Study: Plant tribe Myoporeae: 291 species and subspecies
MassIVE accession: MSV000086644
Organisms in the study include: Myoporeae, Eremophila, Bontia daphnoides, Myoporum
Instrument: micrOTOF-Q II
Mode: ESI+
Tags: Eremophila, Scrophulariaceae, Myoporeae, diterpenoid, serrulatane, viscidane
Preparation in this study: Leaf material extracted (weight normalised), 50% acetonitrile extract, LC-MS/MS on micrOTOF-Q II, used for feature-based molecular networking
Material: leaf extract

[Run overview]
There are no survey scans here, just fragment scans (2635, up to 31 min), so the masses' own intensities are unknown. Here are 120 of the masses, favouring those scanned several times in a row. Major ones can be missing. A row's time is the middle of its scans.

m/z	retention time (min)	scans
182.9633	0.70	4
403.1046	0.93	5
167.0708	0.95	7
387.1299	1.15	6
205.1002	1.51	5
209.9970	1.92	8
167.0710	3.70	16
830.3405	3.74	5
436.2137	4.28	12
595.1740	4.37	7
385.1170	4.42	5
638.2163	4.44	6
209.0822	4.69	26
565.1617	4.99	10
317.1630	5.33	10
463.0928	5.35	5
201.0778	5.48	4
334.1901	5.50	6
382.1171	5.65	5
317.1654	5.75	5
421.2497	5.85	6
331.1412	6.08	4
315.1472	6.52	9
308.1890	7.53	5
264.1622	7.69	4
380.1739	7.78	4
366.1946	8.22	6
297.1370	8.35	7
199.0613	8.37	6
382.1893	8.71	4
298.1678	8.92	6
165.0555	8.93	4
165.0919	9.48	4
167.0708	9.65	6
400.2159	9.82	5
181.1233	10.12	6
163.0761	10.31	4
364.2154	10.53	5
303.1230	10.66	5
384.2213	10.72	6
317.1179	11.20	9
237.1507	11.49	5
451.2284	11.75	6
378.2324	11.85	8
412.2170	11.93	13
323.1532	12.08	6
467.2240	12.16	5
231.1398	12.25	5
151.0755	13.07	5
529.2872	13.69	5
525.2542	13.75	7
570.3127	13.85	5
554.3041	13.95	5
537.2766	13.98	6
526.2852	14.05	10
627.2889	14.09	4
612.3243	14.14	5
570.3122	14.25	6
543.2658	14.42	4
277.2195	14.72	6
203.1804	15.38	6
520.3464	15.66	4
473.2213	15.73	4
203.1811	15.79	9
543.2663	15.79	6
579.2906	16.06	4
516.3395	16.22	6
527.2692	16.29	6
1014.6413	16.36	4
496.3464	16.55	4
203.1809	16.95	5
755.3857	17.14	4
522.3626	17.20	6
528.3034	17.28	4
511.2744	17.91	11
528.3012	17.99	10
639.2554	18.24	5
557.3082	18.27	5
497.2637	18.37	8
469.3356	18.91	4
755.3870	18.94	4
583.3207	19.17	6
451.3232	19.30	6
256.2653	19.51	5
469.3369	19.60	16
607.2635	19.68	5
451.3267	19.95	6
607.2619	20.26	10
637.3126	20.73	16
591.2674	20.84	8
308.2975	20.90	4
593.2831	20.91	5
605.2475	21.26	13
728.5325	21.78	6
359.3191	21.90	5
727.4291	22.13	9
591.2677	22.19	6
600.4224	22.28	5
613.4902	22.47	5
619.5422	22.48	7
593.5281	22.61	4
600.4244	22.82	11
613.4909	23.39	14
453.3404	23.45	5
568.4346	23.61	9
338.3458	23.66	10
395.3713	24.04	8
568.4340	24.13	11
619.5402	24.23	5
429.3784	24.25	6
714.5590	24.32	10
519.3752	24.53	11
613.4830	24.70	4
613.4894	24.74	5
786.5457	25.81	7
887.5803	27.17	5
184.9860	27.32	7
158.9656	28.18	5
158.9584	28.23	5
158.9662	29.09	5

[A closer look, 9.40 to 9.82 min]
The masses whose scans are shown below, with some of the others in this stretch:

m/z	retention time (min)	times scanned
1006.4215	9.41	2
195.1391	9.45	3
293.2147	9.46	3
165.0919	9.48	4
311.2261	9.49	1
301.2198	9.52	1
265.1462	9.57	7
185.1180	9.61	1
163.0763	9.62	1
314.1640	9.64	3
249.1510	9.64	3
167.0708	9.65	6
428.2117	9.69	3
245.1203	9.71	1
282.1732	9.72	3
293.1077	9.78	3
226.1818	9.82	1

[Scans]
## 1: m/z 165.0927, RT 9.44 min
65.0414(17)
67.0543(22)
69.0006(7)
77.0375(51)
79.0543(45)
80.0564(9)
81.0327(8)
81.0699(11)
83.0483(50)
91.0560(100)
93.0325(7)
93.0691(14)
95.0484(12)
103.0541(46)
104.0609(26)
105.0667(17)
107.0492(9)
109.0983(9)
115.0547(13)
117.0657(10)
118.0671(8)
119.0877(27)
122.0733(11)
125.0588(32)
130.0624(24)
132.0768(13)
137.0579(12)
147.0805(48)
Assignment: Composition C10H13O2+; not identified further. (p = 1.00).
Fragment ions: 147.0805: C10H11O+ | 137.0579: C8H9O2+ | 125.0588: C7H9O2+ | 115.0547: C9H7+ | 107.0492: C7H7O+ | 103.0541: C8H7+ | 95.0484: C6H7O+ | 93.0691: C7H9+ | 93.0325: C6H5O+ | 83.0483: C5H7O+ | 81.0699: C6H9+ | 81.0327: C5H5O+ | 79.0543: C6H7+ | 77.0375: C6H5+ | 67.0543: C5H7+

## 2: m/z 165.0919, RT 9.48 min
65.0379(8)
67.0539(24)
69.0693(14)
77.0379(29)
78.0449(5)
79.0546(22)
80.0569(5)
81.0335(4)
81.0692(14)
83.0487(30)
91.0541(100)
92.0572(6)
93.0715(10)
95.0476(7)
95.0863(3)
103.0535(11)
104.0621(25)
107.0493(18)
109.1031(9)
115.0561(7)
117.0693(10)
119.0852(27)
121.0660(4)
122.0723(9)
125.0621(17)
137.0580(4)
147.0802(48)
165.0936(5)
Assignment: Composition C10H13O2+; not identified further. (p = 1.00).
Fragment ions: 147.0802: C10H11O+ | 137.0580: C8H9O2+ | 121.0660: C8H9O+ | 119.0852: C9H11+ | 117.0693: C9H9+ | 107.0493: C7H7O+ | 103.0535: C8H7+ | 95.0476: C6H7O+ | 91.0541: C7H7+ | 83.0487: C5H7O+ | 81.0692: C6H9+ | 81.0335: C5H5O+ | 79.0546: C6H7+ | 77.0379: C6H5+ | 69.0693: C5H9+ | 67.0539: C5H7+ | 65.0379: C5H5+

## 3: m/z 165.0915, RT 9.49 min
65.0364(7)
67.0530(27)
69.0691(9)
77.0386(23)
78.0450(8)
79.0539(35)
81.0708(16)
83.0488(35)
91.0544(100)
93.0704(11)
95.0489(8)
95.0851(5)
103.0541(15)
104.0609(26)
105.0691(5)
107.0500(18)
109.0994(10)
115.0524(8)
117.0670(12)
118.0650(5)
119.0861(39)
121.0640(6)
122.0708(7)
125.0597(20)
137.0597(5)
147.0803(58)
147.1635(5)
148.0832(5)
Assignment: Composition C10H13O2+; not identified further. (p = 1.00).
Fragment ions: 147.0803: C10H11O+ | 137.0597: C8H9O2+ | 125.0597: C7H9O2+ | 121.0640: C8H9O+ | 119.0861: C9H11+ | 115.0524: C9H7+ | 109.0994: C8H13+ | 107.0500: C7H7O+ | 105.0691: C8H9+ | 103.0541: C8H7+ | 95.0851: C7H11+ | 95.0489: C6H7O+ | 93.0704: C7H9+ | 91.0544: C7H7+ | 83.0488: C5H7O+ | 81.0708: C6H9+ | 79.0539: C6H7+ | 77.0386: C6H5+ | 69.0691: C5H9+ | 67.0530: C5H7+

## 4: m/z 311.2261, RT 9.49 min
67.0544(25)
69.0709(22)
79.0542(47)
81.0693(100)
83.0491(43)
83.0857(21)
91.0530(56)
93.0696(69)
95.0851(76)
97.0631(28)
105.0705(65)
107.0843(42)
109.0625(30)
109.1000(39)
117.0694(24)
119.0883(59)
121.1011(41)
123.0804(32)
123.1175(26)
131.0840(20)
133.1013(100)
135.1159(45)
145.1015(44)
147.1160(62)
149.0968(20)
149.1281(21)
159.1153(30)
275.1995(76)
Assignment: Composition C18H31O4+; not identified further. (p = 1.00). Class: Fatty Acyls.
Fragment ions: 275.1995: C18H27O2+ | 159.1153: C12H15+ | 149.0968: C10H13O+ | 147.1160: C11H15+ | 145.1015: C11H13+ | 135.1159: C10H15+ | 133.1013: C10H13+ | 131.0840: C10H11+ | 123.1175: C9H15+ | 123.0804: C8H11O+ | 121.1011: C9H13+ | 117.0694: C9H9+ | 109.1000: C8H13+ | 107.0843: C8H11+ | 105.0705: C8H9+ | 97.0631: C6H9O+ | 95.0851: C7H11+ | 93.0696: C7H9+ | 91.0530: C7H7+ | 83.0857: C6H11+ | 83.0491: C5H7O+ | 81.0693: C6H9+ | 79.0542: C6H7+ | 69.0709: C5H9+ | 67.0544: C5H7+

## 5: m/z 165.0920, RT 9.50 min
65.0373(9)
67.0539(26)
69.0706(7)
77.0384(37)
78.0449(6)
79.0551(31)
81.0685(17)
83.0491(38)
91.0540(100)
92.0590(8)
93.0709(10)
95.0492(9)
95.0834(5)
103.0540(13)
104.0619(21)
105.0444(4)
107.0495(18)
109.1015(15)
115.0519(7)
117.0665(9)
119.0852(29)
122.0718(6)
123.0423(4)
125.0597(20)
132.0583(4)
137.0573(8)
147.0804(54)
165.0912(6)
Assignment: Composition C10H13O2+; not identified further. (p = 1.00).
Fragment ions: 165.0912: C10H13O2+ precursor | 147.0804: C10H11O+ | 125.0597: C7H9O2+ | 123.0423: C7H7O2+ | 119.0852: C9H11+ | 109.1015: C8H13+ | 107.0495: C7H7O+ | 103.0540: C8H7+ | 95.0492: C6H7O+ | 93.0709: C7H9+ | 91.0540: C7H7+ | 83.0491: C5H7O+ | 81.0685: C6H9+ | 79.0551: C6H7+ | 77.0384: C6H5+ | 69.0706: C5H9+ | 67.0539: C5H7+ | 65.0373: C5H5+

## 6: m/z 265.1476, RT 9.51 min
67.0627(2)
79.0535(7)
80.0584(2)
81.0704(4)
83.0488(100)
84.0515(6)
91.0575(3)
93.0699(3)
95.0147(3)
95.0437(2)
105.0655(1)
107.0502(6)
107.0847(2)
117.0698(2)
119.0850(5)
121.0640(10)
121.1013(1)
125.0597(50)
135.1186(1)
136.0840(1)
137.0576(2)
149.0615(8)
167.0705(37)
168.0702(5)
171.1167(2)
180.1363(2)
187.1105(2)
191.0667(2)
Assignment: C15H21O4+; most likely C15H20O4 as [M+H]+. No structure assigned. (p = 0.76).
Fragment ions: 167.0705: C9H11O3+ | 125.0597: C7H9O2+ | 121.0640: C8H9O+ | 119.0850: C9H11+ | 107.0502: C7H7O+ | 83.0488: C5H7O+ | 81.0704: C6H9+ | 79.0535: C6H7+

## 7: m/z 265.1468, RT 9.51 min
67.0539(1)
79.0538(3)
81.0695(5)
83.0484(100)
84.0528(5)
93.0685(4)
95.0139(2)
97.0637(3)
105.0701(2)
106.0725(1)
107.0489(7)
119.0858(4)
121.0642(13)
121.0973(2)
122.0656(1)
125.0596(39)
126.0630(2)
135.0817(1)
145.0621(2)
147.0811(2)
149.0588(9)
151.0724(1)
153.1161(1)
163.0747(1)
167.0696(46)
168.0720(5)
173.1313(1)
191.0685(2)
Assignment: C15H21O4+; most likely C15H20O4 as [M+H]+. No structure assigned. (p = 0.77).
Fragment ions: 167.0696: C9H11O3+ | 149.0588: C9H9O2+ | 125.0596: C7H9O2+ | 121.0642: C8H9O+ | 107.0489: C7H7O+ | 83.0484: C5H7O+ | 81.0695: C6H9+

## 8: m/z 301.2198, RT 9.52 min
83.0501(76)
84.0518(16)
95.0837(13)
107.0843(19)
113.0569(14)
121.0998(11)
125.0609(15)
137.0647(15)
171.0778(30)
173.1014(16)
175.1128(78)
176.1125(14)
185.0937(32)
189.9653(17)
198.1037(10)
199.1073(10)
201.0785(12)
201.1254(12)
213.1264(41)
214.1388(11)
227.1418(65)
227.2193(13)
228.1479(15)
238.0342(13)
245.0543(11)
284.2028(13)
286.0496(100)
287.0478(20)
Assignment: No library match. No formula scored well. Fragments with one fitting formula: 125.0609 C7H9O2+, 83.0501 C5H7O+.

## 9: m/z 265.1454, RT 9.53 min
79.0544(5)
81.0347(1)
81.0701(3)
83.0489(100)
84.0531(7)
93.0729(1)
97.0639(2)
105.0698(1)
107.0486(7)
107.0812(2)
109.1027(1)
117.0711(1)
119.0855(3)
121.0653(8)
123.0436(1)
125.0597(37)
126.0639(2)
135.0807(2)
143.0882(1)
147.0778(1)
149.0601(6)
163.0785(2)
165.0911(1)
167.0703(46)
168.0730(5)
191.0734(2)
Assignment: C15H21O4+; most likely C15H20O4 as [M+H]+. No structure assigned. (p = 0.82).
Fragment ions: 167.0703: C9H11O3+ | 149.0601: C9H9O2+ | 125.0597: C7H9O2+ | 121.0653: C8H9O+ | 107.0486: C7H7O+ | 83.0489: C5H7O+ | 79.0544: C6H7+

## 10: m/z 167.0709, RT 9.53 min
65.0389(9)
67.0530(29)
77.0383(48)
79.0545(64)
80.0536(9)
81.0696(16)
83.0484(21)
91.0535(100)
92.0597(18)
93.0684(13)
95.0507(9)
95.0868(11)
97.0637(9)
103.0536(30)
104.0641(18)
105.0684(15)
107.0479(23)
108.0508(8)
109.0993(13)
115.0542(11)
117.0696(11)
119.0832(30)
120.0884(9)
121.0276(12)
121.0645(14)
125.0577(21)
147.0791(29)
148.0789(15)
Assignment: Composition C9H11O3+; not identified further. (p = 1.00).
Fragment ions: 121.0645: C8H9O+ | 121.0276: C7H5O2+ | 107.0479: C7H7O+ | 105.0684: C8H9+ | 103.0536: C8H7+ | 97.0637: C6H9O+ | 95.0868: C7H11+ | 93.0684: C7H9+ | 91.0535: C7H7+ | 83.0484: C5H7O+ | 81.0696: C6H9+ | 79.0545: C6H7+ | 77.0383: C6H5+ | 67.0530: C5H7+ | 65.0389: C5H5+

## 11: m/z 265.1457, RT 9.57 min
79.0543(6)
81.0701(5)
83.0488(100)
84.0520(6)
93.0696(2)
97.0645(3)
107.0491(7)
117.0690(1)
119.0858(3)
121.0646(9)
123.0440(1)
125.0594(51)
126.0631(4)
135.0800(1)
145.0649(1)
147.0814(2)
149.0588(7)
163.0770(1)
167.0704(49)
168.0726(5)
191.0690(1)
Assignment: C15H21O4+; most likely C15H20O4 as [M+H]+. No structure assigned. (p = 0.82).
Fragment ions: 167.0704: C9H11O3+ | 149.0588: C9H9O2+ | 125.0594: C7H9O2+ | 121.0646: C8H9O+ | 107.0491: C7H7O+ | 83.0488: C5H7O+ | 81.0701: C6H9+ | 79.0543: C6H7+

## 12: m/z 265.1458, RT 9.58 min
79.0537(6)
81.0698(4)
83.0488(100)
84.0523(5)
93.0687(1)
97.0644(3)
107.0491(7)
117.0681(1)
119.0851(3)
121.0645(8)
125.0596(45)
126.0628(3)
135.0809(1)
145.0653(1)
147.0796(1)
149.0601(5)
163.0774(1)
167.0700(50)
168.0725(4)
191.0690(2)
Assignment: C15H21O4+; most likely C15H20O4 as [M+H]+. No structure assigned. (p = 0.77).
Fragment ions: 167.0700: C9H11O3+ | 149.0601: C9H9O2+ | 125.0596: C7H9O2+ | 121.0645: C8H9O+ | 107.0491: C7H7O+ | 83.0488: C5H7O+ | 79.0537: C6H7+

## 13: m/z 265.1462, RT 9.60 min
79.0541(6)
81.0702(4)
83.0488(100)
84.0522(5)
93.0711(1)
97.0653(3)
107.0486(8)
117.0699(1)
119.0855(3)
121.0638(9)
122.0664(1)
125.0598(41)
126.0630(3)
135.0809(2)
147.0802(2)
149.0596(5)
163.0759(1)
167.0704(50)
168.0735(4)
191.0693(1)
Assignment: C15H21O4+; most likely C15H20O4 as [M+H]+. No structure assigned. (p = 0.77).
Fragment ions: 167.0704: C9H11O3+ | 149.0596: C9H9O2+ | 125.0598: C7H9O2+ | 121.0638: C8H9O+ | 107.0486: C7H7O+ | 83.0488: C5H7O+ | 79.0541: C6H7+

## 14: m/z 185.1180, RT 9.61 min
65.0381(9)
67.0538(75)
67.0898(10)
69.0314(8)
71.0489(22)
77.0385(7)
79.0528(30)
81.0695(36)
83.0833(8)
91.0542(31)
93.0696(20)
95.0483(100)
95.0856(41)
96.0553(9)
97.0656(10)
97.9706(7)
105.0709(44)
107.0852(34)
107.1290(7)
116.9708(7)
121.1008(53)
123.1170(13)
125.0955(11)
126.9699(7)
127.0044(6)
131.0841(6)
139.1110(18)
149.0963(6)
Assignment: Composition C10H17O3+; not identified further. (p = 1.00).
Fragment ions: 149.0963: C10H13O+ | 139.1110: C9H15O+ | 131.0841: C10H11+ | 125.0955: C8H13O+ | 123.1170: C9H15+ | 121.1008: C9H13+ | 107.0852: C8H11+ | 105.0709: C8H9+ | 97.0656: C6H9O+ | 95.0856: C7H11+ | 95.0483: C6H7O+ | 93.0696: C7H9+ | 91.0542: C7H7+ | 81.0695: C6H9+ | 79.0528: C6H7+ | 77.0385: C6H5+ | 71.0489: C4H7O+ | 67.0538: C5H7+ | 65.0381: C5H5+

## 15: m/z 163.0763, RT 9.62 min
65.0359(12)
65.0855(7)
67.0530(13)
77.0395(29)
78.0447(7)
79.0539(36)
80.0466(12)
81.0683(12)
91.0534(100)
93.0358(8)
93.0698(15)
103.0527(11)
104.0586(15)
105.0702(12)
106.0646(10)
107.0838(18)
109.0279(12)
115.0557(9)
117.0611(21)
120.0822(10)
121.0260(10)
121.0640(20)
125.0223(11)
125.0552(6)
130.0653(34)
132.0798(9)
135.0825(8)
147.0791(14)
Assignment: Composition C10H11O2+; not identified further. (p = 0.99).
Fragment ions: 121.0640: C8H9O+ | 109.0279: C6H5O2+ | 107.0838: C8H11+ | 105.0702: C8H9+ | 103.0527: C8H7+ | 93.0698: C7H9+ | 91.0534: C7H7+ | 81.0683: C6H9+ | 79.0539: C6H7+ | 77.0395: C6H5+ | 67.0530: C5H7+
Possible structures for C10H10O2 [M+H]+ (probability): 2-methoxycinnamaldehyde, COc1ccccc1C=CC=O (0.19) | not listed (0.81)

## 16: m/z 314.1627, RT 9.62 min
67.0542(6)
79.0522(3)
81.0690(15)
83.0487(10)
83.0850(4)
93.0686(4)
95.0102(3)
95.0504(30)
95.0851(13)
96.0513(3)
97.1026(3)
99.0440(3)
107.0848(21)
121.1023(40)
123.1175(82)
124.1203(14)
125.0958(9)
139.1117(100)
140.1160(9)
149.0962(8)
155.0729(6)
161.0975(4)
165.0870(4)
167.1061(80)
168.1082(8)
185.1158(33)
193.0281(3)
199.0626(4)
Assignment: Ion formula probably C15H24NO6+. (p = 0.53).
Fragment ions: 185.1158: C10H17O3+ | 167.1061: C10H15O2+ | 149.0962: C10H13O+ | 139.1117: C9H15O+ | 125.0958: C8H13O+ | 123.1175: C9H15+ | 121.1023: C9H13+ | 107.0848: C8H11+ | 95.0851: C7H11+ | 95.0504: C6H7O+ | 93.0686: C7H9+ | 83.0487: C5H7O+ | 81.0690: C6H9+ | 67.0542: C5H7+

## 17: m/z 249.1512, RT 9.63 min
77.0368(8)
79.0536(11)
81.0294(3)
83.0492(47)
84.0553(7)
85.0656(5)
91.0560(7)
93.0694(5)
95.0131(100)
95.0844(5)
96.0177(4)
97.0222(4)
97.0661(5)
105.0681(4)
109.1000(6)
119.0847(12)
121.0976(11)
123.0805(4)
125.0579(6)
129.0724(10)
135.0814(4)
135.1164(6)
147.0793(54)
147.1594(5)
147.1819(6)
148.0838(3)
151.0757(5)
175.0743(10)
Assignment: C15H21O3+; most likely C15H20O3 as [M+H]+. No structure assigned. (p = 0.82).
Fragment ions: 175.0743: C11H11O2+ | 151.0757: C9H11O2+ | 147.0793: C10H11O+ | 135.1164: C10H15+ | 135.0814: C9H11O+ | 125.0579: C7H9O2+ | 119.0847: C9H11+ | 109.1000: C8H13+ | 97.0661: C6H9O+ | 95.0844: C7H11+ | 95.0131: C5H3O2+ | 93.0694: C7H9+ | 85.0656: C5H9O+ | 83.0492: C5H7O+ | 79.0536: C6H7+ | 77.0368: C6H5+
Possible structures for C15H20O3 [M+H]+ (probability): Dehydrongaione, CC(C)=CC(=O)CC1(C)CCC(c2ccoc2)O1 (0.14) | 1-(furan-3-yl)-4,8-dimethylnon-7-ene-1,6-dione, CC(C)=CC(=O)CC(C)CCC(=O)c1ccoc1 (0.14) | CC(C)=CC(=O)C1C(C)CCC1(O)c1ccoc1 (0.05) | not listed (0.67)

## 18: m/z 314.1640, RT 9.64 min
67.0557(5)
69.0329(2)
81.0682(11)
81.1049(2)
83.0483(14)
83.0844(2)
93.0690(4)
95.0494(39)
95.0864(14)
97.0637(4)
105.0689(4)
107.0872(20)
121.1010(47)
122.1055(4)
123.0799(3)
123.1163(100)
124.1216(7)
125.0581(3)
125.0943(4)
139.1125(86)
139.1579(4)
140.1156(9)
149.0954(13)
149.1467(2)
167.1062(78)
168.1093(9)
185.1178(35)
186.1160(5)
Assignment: Ion formula probably C15H24NO6+. (p = 0.53).
Fragment ions: 185.1178: C10H17O3+ | 167.1062: C10H15O2+ | 149.0954: C10H13O+ | 139.1125: C9H15O+ | 125.0943: C8H13O+ | 123.1163: C9H15+ | 121.1010: C9H13+ | 95.0864: C7H11+ | 95.0494: C6H7O+ | 93.0690: C7H9+ | 83.0483: C5H7O+ | 81.0682: C6H9+

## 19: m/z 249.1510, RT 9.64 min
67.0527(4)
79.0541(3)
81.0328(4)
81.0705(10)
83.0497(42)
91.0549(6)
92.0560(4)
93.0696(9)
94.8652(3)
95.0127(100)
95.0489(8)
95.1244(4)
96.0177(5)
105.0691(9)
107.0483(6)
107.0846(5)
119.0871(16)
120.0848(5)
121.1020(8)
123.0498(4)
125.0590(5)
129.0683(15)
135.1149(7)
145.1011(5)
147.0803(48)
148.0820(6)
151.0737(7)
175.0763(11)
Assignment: C15H21O3+; most likely C15H20O3 as [M+H]+. No structure assigned. (p = 0.79).
Fragment ions: 175.0763: C11H11O2+ | 151.0737: C9H11O2+ | 147.0803: C10H11O+ | 145.1011: C11H13+ | 135.1149: C10H15+ | 129.0683: C10H9+ | 125.0590: C7H9O2+ | 121.1020: C9H13+ | 107.0846: C8H11+ | 107.0483: C7H7O+ | 105.0691: C8H9+ | 95.0489: C6H7O+ | 95.0127: C5H3O2+ | 93.0696: C7H9+ | 91.0549: C7H7+ | 83.0497: C5H7O+ | 81.0705: C6H9+
Possible structures (probability): 1-(furan-3-yl)-4,8-dimethylnon-7-ene-1,6-dione, CC(C)=CC(=O)CC(C)CCC(=O)c1ccoc1 as [M+H]+ (0.31) | Athanagrandione, CC(C)CC(=O)CC(C)(O)CCC(=O)c1ccoc1 as [M+H-H2O]+ (0.17) | not listed (0.52)

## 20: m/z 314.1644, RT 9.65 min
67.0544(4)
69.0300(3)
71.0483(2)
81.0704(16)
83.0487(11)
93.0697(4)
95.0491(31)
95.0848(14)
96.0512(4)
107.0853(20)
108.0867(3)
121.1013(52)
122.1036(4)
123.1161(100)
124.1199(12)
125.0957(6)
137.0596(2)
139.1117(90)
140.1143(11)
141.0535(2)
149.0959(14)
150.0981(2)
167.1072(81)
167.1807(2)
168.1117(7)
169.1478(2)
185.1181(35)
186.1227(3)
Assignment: Ion formula probably C15H24NO6+. (p = 0.53).
Fragment ions: 185.1181: C10H17O3+ | 167.1072: C10H15O2+ | 149.0959: C10H13O+ | 139.1117: C9H15O+ | 125.0957: C8H13O+ | 123.1161: C9H15+ | 121.1013: C9H13+ | 107.0853: C8H11+ | 95.0848: C7H11+ | 95.0491: C6H7O+ | 83.0487: C5H7O+ | 81.0704: C6H9+ | 67.0544: C5H7+

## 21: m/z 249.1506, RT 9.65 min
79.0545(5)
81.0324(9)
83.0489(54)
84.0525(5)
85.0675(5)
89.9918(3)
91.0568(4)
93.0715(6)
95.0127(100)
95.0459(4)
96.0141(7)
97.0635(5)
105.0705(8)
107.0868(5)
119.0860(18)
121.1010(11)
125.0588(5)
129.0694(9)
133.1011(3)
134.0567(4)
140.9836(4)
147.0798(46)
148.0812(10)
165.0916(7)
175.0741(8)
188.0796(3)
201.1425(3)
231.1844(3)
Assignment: C15H21O3+; most likely C15H20O3 as [M+H]+. No structure assigned. (p = 0.80).
Fragment ions: 175.0741: C11H11O2+ | 165.0916: C10H13O2+ | 147.0798: C10H11O+ | 129.0694: C10H9+ | 125.0588: C7H9O2+ | 121.1010: C9H13+ | 119.0860: C9H11+ | 107.0868: C8H11+ | 105.0705: C8H9+ | 97.0635: C6H9O+ | 95.0127: C5H3O2+ | 83.0489: C5H7O+ | 81.0324: C5H5O+ | 79.0545: C6H7+
Possible structures (probability): 1-(furan-3-yl)-4,8-dimethylnon-7-ene-1,6-dione, CC(C)=CC(=O)CC(C)CCC(=O)c1ccoc1 as [M+H]+ (0.31) | Athanagrandione, CC(C)CC(=O)CC(C)(O)CCC(=O)c1ccoc1 as [M+H-H2O]+ (0.17) | not listed (0.52)

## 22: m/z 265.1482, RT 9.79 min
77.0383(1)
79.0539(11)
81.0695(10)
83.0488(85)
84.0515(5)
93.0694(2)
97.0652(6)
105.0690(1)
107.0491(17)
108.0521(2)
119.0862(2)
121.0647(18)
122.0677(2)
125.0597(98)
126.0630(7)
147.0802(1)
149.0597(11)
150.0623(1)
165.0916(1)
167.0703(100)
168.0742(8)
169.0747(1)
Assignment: C15H21O4+; most likely C15H20O4 as [M+H]+. No structure assigned. (p = 0.77).
Fragment ions: 167.0703: C9H11O3+ | 149.0597: C9H9O2+ | 125.0597: C7H9O2+ | 121.0647: C8H9O+ | 107.0491: C7H7O+ | 97.0652: C6H9O+ | 83.0488: C5H7O+ | 81.0695: C6H9+ | 79.0539: C6H7+

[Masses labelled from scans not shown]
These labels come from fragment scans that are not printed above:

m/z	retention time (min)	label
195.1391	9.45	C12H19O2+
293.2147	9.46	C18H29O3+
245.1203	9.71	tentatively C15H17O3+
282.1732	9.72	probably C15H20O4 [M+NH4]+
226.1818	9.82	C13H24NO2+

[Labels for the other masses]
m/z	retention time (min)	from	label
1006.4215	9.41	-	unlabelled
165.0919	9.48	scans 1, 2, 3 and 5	C10H13O2+
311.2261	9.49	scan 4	C18H31O4+
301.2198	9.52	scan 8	unlabelled
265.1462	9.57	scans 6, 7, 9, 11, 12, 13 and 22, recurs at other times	probably C15H20O4 [M+H]+ (perhaps background, or a peak's tail)
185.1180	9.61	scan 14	C10H17O3+
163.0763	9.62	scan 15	C10H11O2+
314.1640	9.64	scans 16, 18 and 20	tentatively C15H24NO6+
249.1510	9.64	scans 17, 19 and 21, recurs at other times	probably C15H20O3 [M+H]+ (perhaps background, or a peak's tail)
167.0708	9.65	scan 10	C9H11O3+
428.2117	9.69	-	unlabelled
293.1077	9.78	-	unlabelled